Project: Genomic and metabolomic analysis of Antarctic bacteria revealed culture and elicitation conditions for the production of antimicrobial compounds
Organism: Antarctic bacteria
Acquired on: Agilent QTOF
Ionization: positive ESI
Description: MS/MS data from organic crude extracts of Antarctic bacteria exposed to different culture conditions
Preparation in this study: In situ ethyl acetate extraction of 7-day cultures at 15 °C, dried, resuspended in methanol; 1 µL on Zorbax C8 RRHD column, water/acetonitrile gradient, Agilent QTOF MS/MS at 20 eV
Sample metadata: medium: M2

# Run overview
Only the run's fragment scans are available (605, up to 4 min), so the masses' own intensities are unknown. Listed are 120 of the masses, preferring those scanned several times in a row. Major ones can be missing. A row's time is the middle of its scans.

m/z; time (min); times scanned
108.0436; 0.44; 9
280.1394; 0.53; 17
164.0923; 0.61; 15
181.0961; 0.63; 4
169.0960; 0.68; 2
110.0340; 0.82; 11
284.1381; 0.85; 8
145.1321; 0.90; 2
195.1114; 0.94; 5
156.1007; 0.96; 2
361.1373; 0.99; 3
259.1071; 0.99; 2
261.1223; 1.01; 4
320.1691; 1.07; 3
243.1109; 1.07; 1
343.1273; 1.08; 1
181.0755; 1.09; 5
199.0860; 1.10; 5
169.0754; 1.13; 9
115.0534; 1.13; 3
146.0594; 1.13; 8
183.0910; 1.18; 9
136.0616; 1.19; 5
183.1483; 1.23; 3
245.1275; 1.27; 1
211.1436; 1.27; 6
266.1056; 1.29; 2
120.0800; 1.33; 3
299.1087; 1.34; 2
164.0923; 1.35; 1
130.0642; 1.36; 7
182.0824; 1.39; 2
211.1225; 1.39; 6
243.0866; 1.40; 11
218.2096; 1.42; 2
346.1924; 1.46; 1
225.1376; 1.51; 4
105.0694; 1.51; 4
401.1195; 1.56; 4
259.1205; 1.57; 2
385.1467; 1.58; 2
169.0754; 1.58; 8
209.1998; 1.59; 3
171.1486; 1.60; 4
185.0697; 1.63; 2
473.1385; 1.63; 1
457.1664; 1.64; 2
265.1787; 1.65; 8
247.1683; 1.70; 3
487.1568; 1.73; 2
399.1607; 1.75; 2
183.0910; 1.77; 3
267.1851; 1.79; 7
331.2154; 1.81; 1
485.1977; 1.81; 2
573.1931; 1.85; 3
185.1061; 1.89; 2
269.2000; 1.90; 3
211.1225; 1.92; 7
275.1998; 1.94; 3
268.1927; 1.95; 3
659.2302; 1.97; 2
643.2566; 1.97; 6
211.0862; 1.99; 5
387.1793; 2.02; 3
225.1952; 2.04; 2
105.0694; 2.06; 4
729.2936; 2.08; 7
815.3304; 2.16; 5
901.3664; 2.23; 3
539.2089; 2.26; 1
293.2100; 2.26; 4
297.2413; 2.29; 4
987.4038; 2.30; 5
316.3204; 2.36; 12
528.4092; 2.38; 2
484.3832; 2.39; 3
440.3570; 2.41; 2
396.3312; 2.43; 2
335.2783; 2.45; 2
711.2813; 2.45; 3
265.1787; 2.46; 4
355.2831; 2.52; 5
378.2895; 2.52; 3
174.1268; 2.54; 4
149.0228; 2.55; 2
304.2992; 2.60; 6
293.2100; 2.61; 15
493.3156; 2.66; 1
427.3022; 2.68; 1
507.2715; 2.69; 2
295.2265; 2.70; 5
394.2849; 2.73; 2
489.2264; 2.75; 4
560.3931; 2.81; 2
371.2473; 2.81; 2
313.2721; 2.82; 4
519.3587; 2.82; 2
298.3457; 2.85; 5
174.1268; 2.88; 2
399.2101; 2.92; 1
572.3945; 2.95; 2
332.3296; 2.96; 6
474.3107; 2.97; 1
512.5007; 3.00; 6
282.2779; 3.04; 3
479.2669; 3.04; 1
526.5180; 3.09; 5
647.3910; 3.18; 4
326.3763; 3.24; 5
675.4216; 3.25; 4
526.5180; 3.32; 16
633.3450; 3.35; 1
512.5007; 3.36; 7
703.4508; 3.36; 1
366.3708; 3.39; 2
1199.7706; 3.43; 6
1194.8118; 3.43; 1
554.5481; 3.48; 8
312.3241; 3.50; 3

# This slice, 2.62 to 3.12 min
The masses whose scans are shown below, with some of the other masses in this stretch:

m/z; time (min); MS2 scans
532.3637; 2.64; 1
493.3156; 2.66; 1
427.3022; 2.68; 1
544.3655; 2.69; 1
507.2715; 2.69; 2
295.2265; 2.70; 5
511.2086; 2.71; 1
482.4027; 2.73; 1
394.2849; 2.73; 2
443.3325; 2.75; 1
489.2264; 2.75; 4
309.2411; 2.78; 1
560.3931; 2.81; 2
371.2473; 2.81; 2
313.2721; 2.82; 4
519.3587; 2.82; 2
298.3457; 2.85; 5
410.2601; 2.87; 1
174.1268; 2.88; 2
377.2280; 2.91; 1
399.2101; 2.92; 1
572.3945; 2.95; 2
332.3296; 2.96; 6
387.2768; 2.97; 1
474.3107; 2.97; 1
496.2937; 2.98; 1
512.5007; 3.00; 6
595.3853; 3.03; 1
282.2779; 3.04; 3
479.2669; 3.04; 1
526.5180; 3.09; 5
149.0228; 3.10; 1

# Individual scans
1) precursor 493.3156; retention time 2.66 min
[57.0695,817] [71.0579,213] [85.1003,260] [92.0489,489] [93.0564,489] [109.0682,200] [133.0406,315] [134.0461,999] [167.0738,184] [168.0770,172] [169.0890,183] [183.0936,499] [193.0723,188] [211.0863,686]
Fragments with one fitting formula: 85.1003 C6H13+, 57.0695 C4H9+.

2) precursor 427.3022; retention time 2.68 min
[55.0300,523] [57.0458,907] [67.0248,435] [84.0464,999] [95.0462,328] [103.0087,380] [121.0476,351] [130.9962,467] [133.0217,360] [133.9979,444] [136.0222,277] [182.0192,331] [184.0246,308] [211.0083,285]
Fragments with one fitting formula: 57.0458 C2H5N2+, 55.0300 C2H3N2+.

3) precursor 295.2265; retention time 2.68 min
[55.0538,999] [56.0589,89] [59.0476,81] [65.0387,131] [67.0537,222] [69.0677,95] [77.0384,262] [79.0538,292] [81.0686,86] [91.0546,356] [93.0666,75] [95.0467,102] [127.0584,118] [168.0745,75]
Likely formula C18H30O3 ([M+H]+, ion C18H31O3+). (p = 0.84).
Peak formulas, by exact mass: 91.0546: C7H7+; 81.0686: C6H9+; 79.0538: C6H7+; 77.0384: C6H5+; 67.0537: C5H7+; 65.0387: C5H5+; 59.0476: C3H7O+; 55.0538: C4H7+

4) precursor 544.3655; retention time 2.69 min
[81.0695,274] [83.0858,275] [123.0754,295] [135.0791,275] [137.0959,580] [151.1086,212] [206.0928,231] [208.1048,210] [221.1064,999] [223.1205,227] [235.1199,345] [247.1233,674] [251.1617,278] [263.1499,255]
Best ion formula, uncertain: C25H54NO11+. The call may need more than this one scan. (p = 0.55).
Peak formulas, by exact mass: 263.1499: C12H23O6+; 251.1617: C15H23O3+; 137.0959: C9H13O+; 135.0791: C9H11O+; 83.0858: C6H11+; 81.0695: C6H9+

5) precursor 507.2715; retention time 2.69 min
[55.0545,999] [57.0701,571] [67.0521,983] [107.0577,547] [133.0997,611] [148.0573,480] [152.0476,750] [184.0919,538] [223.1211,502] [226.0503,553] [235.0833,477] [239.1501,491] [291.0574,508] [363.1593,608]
Fragments with one fitting formula: 57.0701 C4H9+, 55.0545 C4H7+.

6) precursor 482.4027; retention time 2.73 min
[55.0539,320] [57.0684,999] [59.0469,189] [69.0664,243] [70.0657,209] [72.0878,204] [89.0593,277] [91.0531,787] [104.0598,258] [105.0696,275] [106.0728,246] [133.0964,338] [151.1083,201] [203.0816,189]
The ion is C25H56NO7+. (p = 0.92). Class: Organooxygen compounds. This scan alone may not settle the call.
Peak formulas, by exact mass: 105.0696: C8H9+; 91.0531: C7H7+; 57.0684: C4H9+; 55.0539: C4H7+

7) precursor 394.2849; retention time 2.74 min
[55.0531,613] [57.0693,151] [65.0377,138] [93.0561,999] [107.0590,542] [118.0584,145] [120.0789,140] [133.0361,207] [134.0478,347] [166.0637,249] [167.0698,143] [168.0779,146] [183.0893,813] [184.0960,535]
Fragments with one fitting formula: 57.0693 C4H9+, 55.0531 C4H7+.

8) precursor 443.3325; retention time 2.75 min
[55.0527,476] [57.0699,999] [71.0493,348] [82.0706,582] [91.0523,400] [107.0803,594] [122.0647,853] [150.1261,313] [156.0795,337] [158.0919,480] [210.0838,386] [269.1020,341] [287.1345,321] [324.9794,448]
Fragments with one fitting formula: 57.0699 C4H9+, 55.0527 C4H7+.

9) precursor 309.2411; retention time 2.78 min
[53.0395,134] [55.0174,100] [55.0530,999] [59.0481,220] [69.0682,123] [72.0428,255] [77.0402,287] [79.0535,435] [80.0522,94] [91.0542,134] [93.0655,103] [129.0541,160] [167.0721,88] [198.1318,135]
Best ion formula, uncertain: C19H33O3+. (p = 0.63).
Peak formulas, by exact mass: 129.0541: C6H9O3+; 91.0542: C7H7+; 79.0535: C6H7+; 69.0682: C5H9+; 59.0481: C3H7O+; 55.0530: C4H7+; 55.0174: C3H3O+; 53.0395: C4H5+

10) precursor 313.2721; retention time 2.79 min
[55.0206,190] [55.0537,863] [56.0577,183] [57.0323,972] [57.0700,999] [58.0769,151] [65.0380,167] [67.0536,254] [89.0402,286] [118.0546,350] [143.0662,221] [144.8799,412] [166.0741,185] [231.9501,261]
Best ion formula, uncertain: C19H37O3+. (p = 0.83).
Peak formulas, by exact mass: 67.0536: C5H7+; 65.0380: C5H5+; 57.0700: C4H9+; 57.0323: C3H5O+; 55.0537: C4H7+

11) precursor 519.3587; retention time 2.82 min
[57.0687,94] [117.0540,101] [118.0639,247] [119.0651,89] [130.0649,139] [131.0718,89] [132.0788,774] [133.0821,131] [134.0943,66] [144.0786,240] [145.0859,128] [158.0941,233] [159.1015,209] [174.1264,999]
Fragments with one fitting formula: 130.0649 C9H8N+, 117.0540 C5H9O3+, 57.0687 C4H9+.

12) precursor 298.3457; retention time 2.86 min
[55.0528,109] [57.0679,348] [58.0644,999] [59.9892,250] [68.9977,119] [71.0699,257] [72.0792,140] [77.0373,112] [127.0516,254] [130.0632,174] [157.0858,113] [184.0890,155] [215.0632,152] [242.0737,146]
Best ion formula, uncertain: C20H44N+. Some main peaks are unassigned, so the spectrum may be mixed.

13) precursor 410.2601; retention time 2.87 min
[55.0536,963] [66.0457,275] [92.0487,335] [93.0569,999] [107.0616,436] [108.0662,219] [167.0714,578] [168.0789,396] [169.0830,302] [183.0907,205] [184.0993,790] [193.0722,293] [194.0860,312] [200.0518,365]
Best ion formula, uncertain: C25H36N3S+. (p = 0.78).
Peak formulas, by exact mass: 200.0518: C12H10NS+; 183.0907: C12H11N2+; 168.0789: C12H10N+; 107.0616: C6H7N2+; 92.0487: C6H6N+; 55.0536: C4H7+

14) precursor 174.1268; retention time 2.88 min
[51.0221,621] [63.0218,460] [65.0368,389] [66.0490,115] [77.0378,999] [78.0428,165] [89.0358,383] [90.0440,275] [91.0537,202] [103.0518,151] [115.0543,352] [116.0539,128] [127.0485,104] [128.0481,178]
The ion is C12H16N+. (p = 1.00).
Peak formulas, by exact mass: 115.0543: C9H7+ loss of C3H9N; 91.0537: C7H7+ loss of C5H9N; 77.0378: C6H5+ loss of C6H11N; 65.0368: C5H5+; 63.0218: C5H3+; 51.0221: C4H3+

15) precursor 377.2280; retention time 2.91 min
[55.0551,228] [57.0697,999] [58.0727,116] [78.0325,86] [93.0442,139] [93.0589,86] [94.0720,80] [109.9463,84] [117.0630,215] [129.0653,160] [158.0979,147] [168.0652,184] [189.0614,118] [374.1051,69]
Fragments with one fitting formula: 57.0697 C4H9+, 55.0551 C4H7+.

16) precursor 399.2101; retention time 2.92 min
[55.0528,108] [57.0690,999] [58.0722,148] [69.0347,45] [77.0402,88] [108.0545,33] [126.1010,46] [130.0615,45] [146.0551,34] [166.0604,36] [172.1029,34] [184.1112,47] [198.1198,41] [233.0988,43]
Fragments with one fitting formula: 57.0690 C4H9+, 55.0528 C4H7+.

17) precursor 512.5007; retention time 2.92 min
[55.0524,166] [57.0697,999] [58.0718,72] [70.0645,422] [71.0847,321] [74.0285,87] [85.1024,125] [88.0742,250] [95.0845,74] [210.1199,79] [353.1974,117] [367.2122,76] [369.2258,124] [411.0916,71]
Candidate ion formulas, none certain: C32H66NO3+, score 0.73. Assuming C32H66NO3+: assigned product ions: 95.0845 C7H11+, 88.0742 C4H10NO+, 85.1024 C6H13+, 71.0847 C5H11+, 70.0645 C4H8N+, 57.0697 C4H9+, 55.0524 C4H7+.

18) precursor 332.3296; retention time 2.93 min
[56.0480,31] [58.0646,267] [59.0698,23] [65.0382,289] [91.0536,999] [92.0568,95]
Benzyl-dimethyl-tetradecylammonium, CCCCCCCCCCCCCC[N+](C)(C)Cc1ccccc1 or a close isomer (C23H42N, [M]+). (p = 0.93).
Peak formulas, by exact mass: 91.0536: C7H7+; 65.0382: C5H5+; 58.0646: C3H8N+

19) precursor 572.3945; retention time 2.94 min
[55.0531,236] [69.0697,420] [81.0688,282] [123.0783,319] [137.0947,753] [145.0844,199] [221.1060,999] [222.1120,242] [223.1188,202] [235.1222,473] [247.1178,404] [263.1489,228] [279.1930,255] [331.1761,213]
Fragments with one fitting formula: 69.0697 C5H9+, 55.0531 C4H7+.

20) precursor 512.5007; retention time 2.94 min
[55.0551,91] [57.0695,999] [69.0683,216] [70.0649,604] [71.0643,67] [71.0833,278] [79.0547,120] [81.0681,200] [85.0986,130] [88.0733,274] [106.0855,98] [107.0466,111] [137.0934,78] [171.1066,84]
Candidate ion formulas, none certain: C32H66NO3+, score 0.60. Assuming C32H66NO3+: fragments: 106.0855 C4H12NO2+, 81.0681 C6H9+, 79.0547 C6H7+, 70.0649 C4H8N+, 69.0683 C5H9+, 57.0695 C4H9+, 55.0551 C4H7+.

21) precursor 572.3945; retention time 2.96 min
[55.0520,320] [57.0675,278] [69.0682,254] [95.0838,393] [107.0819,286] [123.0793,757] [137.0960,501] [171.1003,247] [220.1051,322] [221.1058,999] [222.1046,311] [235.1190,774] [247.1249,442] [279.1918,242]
Fragments with one fitting formula: 69.0682 C5H9+.

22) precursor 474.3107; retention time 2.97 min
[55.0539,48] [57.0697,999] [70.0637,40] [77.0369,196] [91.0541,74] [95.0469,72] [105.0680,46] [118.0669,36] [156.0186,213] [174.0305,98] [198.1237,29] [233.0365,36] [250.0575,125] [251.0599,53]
Best ion formula, uncertain: C28H45NO3P+. (p = 0.79).
Peak formulas, by exact mass: 174.0305: C6H9NO3P+; 105.0680: C8H9+; 91.0541: C7H7+; 77.0369: C6H5+; 70.0637: C4H8N+; 57.0697: C4H9+; 55.0539: C4H7+

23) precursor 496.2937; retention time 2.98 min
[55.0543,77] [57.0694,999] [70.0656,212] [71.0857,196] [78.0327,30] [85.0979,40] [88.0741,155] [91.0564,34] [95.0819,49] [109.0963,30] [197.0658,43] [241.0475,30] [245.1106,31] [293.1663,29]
Best ion formula, uncertain: C28H44NNaO3P+. Another ion of the same compound would help confirm this. (p = 0.78).
Peak formulas, by exact mass: 71.0857: C5H11+; 70.0656: C4H8N+; 57.0694: C4H9+; 55.0543: C4H7+

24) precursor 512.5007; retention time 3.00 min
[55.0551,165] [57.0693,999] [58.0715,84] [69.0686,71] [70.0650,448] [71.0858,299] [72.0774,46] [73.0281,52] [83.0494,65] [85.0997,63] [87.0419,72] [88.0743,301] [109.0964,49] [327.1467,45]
Candidate ion formulas, none certain: C32H66NO3+, score 0.74. Assuming C32H66NO3+: fragments: 88.0743 C4H10NO+, 85.0997 C6H13+, 83.0494 C5H7O+, 73.0281 C3H5O2+, 71.0858 C5H11+, 70.0650 C4H8N+, 69.0686 C5H9+, 57.0693 C4H9+, 55.0551 C4H7+.

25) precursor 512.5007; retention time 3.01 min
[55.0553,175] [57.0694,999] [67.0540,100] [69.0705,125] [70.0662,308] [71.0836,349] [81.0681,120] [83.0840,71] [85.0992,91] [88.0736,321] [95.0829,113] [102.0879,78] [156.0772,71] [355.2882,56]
Fragments with one fitting formula: 83.0840 C6H11+, 70.0662 C4H8N+, 69.0705 C5H9+, 57.0694 C4H9+, 55.0553 C4H7+. Often a marker: 70.0662 (proline immonium); isomers are possible.

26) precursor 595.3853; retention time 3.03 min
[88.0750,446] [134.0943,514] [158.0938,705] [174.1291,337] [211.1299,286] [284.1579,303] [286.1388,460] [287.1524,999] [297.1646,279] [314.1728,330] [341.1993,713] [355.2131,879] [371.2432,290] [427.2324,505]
Fragments with one fitting formula: 88.0750 C4H10NO+.

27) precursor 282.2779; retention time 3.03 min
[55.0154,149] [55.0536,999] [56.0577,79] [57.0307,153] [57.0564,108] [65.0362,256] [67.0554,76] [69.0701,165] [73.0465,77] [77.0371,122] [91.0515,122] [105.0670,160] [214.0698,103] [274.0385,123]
The ion is C18H36NO+. This scan alone may not settle the call. (p = 0.97).
Peak formulas, by exact mass: 77.0371: C6H5+; 69.0701: C5H9+; 67.0554: C5H7+; 55.0536: C4H7+

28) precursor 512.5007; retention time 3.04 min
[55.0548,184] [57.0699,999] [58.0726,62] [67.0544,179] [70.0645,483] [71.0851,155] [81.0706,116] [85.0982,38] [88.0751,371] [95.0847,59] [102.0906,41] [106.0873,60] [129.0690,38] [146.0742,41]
Candidate ion formulas, none certain: C32H66NO3+, score 0.80. Assuming C32H66NO3+: fragments: 106.0873 C4H12NO2+, 102.0906 C5H12NO+, 95.0847 C7H11+, 88.0751 C4H10NO+, 81.0706 C6H9+, 71.0851 C5H11+, 70.0645 C4H8N+, 67.0544 C5H7+, 57.0699 C4H9+, 55.0548 C4H7+.

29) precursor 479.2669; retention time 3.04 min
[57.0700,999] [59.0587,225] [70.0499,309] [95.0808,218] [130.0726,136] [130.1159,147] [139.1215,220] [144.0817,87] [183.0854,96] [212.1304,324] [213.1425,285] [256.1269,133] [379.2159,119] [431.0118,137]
Best ion formula, uncertain: C28H41NaO3P+. Another ion of the same compound would help confirm this. Some main peaks are unassigned, so the spectrum may be mixed.

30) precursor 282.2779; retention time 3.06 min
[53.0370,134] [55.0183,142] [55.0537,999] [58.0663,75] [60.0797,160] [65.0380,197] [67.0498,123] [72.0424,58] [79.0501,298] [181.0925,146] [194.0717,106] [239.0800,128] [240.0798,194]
Likely formula C18H35NO ([M+H]+, ion C18H36NO+). (p = 0.87).
Peak formulas, by exact mass: 65.0380: C5H5+; 60.0797: C3H10N+; 58.0663: C3H8N+; 55.0537: C4H7+; 55.0183: C3H3O+; 53.0370: C4H5+

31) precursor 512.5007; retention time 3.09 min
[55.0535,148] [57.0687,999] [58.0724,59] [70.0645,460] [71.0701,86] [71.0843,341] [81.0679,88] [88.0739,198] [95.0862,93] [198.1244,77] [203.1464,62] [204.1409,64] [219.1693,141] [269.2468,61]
Candidate ion formulas, none certain: C32H66NO3+, score 0.75. Assuming C32H66NO3+: fragments: 269.2468 C17H33O2+, 95.0862 C7H11+, 88.0739 C4H10NO+, 71.0843 C5H11+, 70.0645 C4H8N+, 57.0687 C4H9+, 55.0535 C4H7+.

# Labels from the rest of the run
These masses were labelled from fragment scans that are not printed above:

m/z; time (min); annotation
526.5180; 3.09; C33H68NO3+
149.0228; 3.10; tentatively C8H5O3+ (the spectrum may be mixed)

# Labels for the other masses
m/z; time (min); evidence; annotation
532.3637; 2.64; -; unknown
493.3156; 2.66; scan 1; unknown
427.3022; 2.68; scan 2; unknown
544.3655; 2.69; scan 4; tentatively C25H54NO11+
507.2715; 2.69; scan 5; unknown
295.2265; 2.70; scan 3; probably C18H30O3 [M+H]+
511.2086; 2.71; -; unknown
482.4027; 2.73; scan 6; probably C25H56NO7+
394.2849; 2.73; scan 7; unknown
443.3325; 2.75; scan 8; unknown
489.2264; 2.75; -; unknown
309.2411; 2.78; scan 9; tentatively C19H33O3+
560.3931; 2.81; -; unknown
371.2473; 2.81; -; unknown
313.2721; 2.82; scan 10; tentatively C19H37O3+
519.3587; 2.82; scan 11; unknown
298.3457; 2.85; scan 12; tentatively C20H44N+ (the spectrum may be mixed)
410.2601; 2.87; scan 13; tentatively C25H36N3S+
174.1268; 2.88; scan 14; C12H16N+
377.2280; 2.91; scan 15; unknown
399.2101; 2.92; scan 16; unknown
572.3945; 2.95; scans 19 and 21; unknown
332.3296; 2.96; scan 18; Benzyl-dimethyl-tetradecylammonium or an isomer, C23H42N [M]+, usually a lab contaminant
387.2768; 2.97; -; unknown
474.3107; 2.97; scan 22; tentatively C28H45NO3P+
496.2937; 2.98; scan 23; tentatively C28H44NNaO3P+
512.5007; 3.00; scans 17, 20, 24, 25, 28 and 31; unknown
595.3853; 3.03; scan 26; unknown
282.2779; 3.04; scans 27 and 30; probably C18H35NO [M+H]+
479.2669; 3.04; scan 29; tentatively C28H41NaO3P+ (the spectrum may be mixed)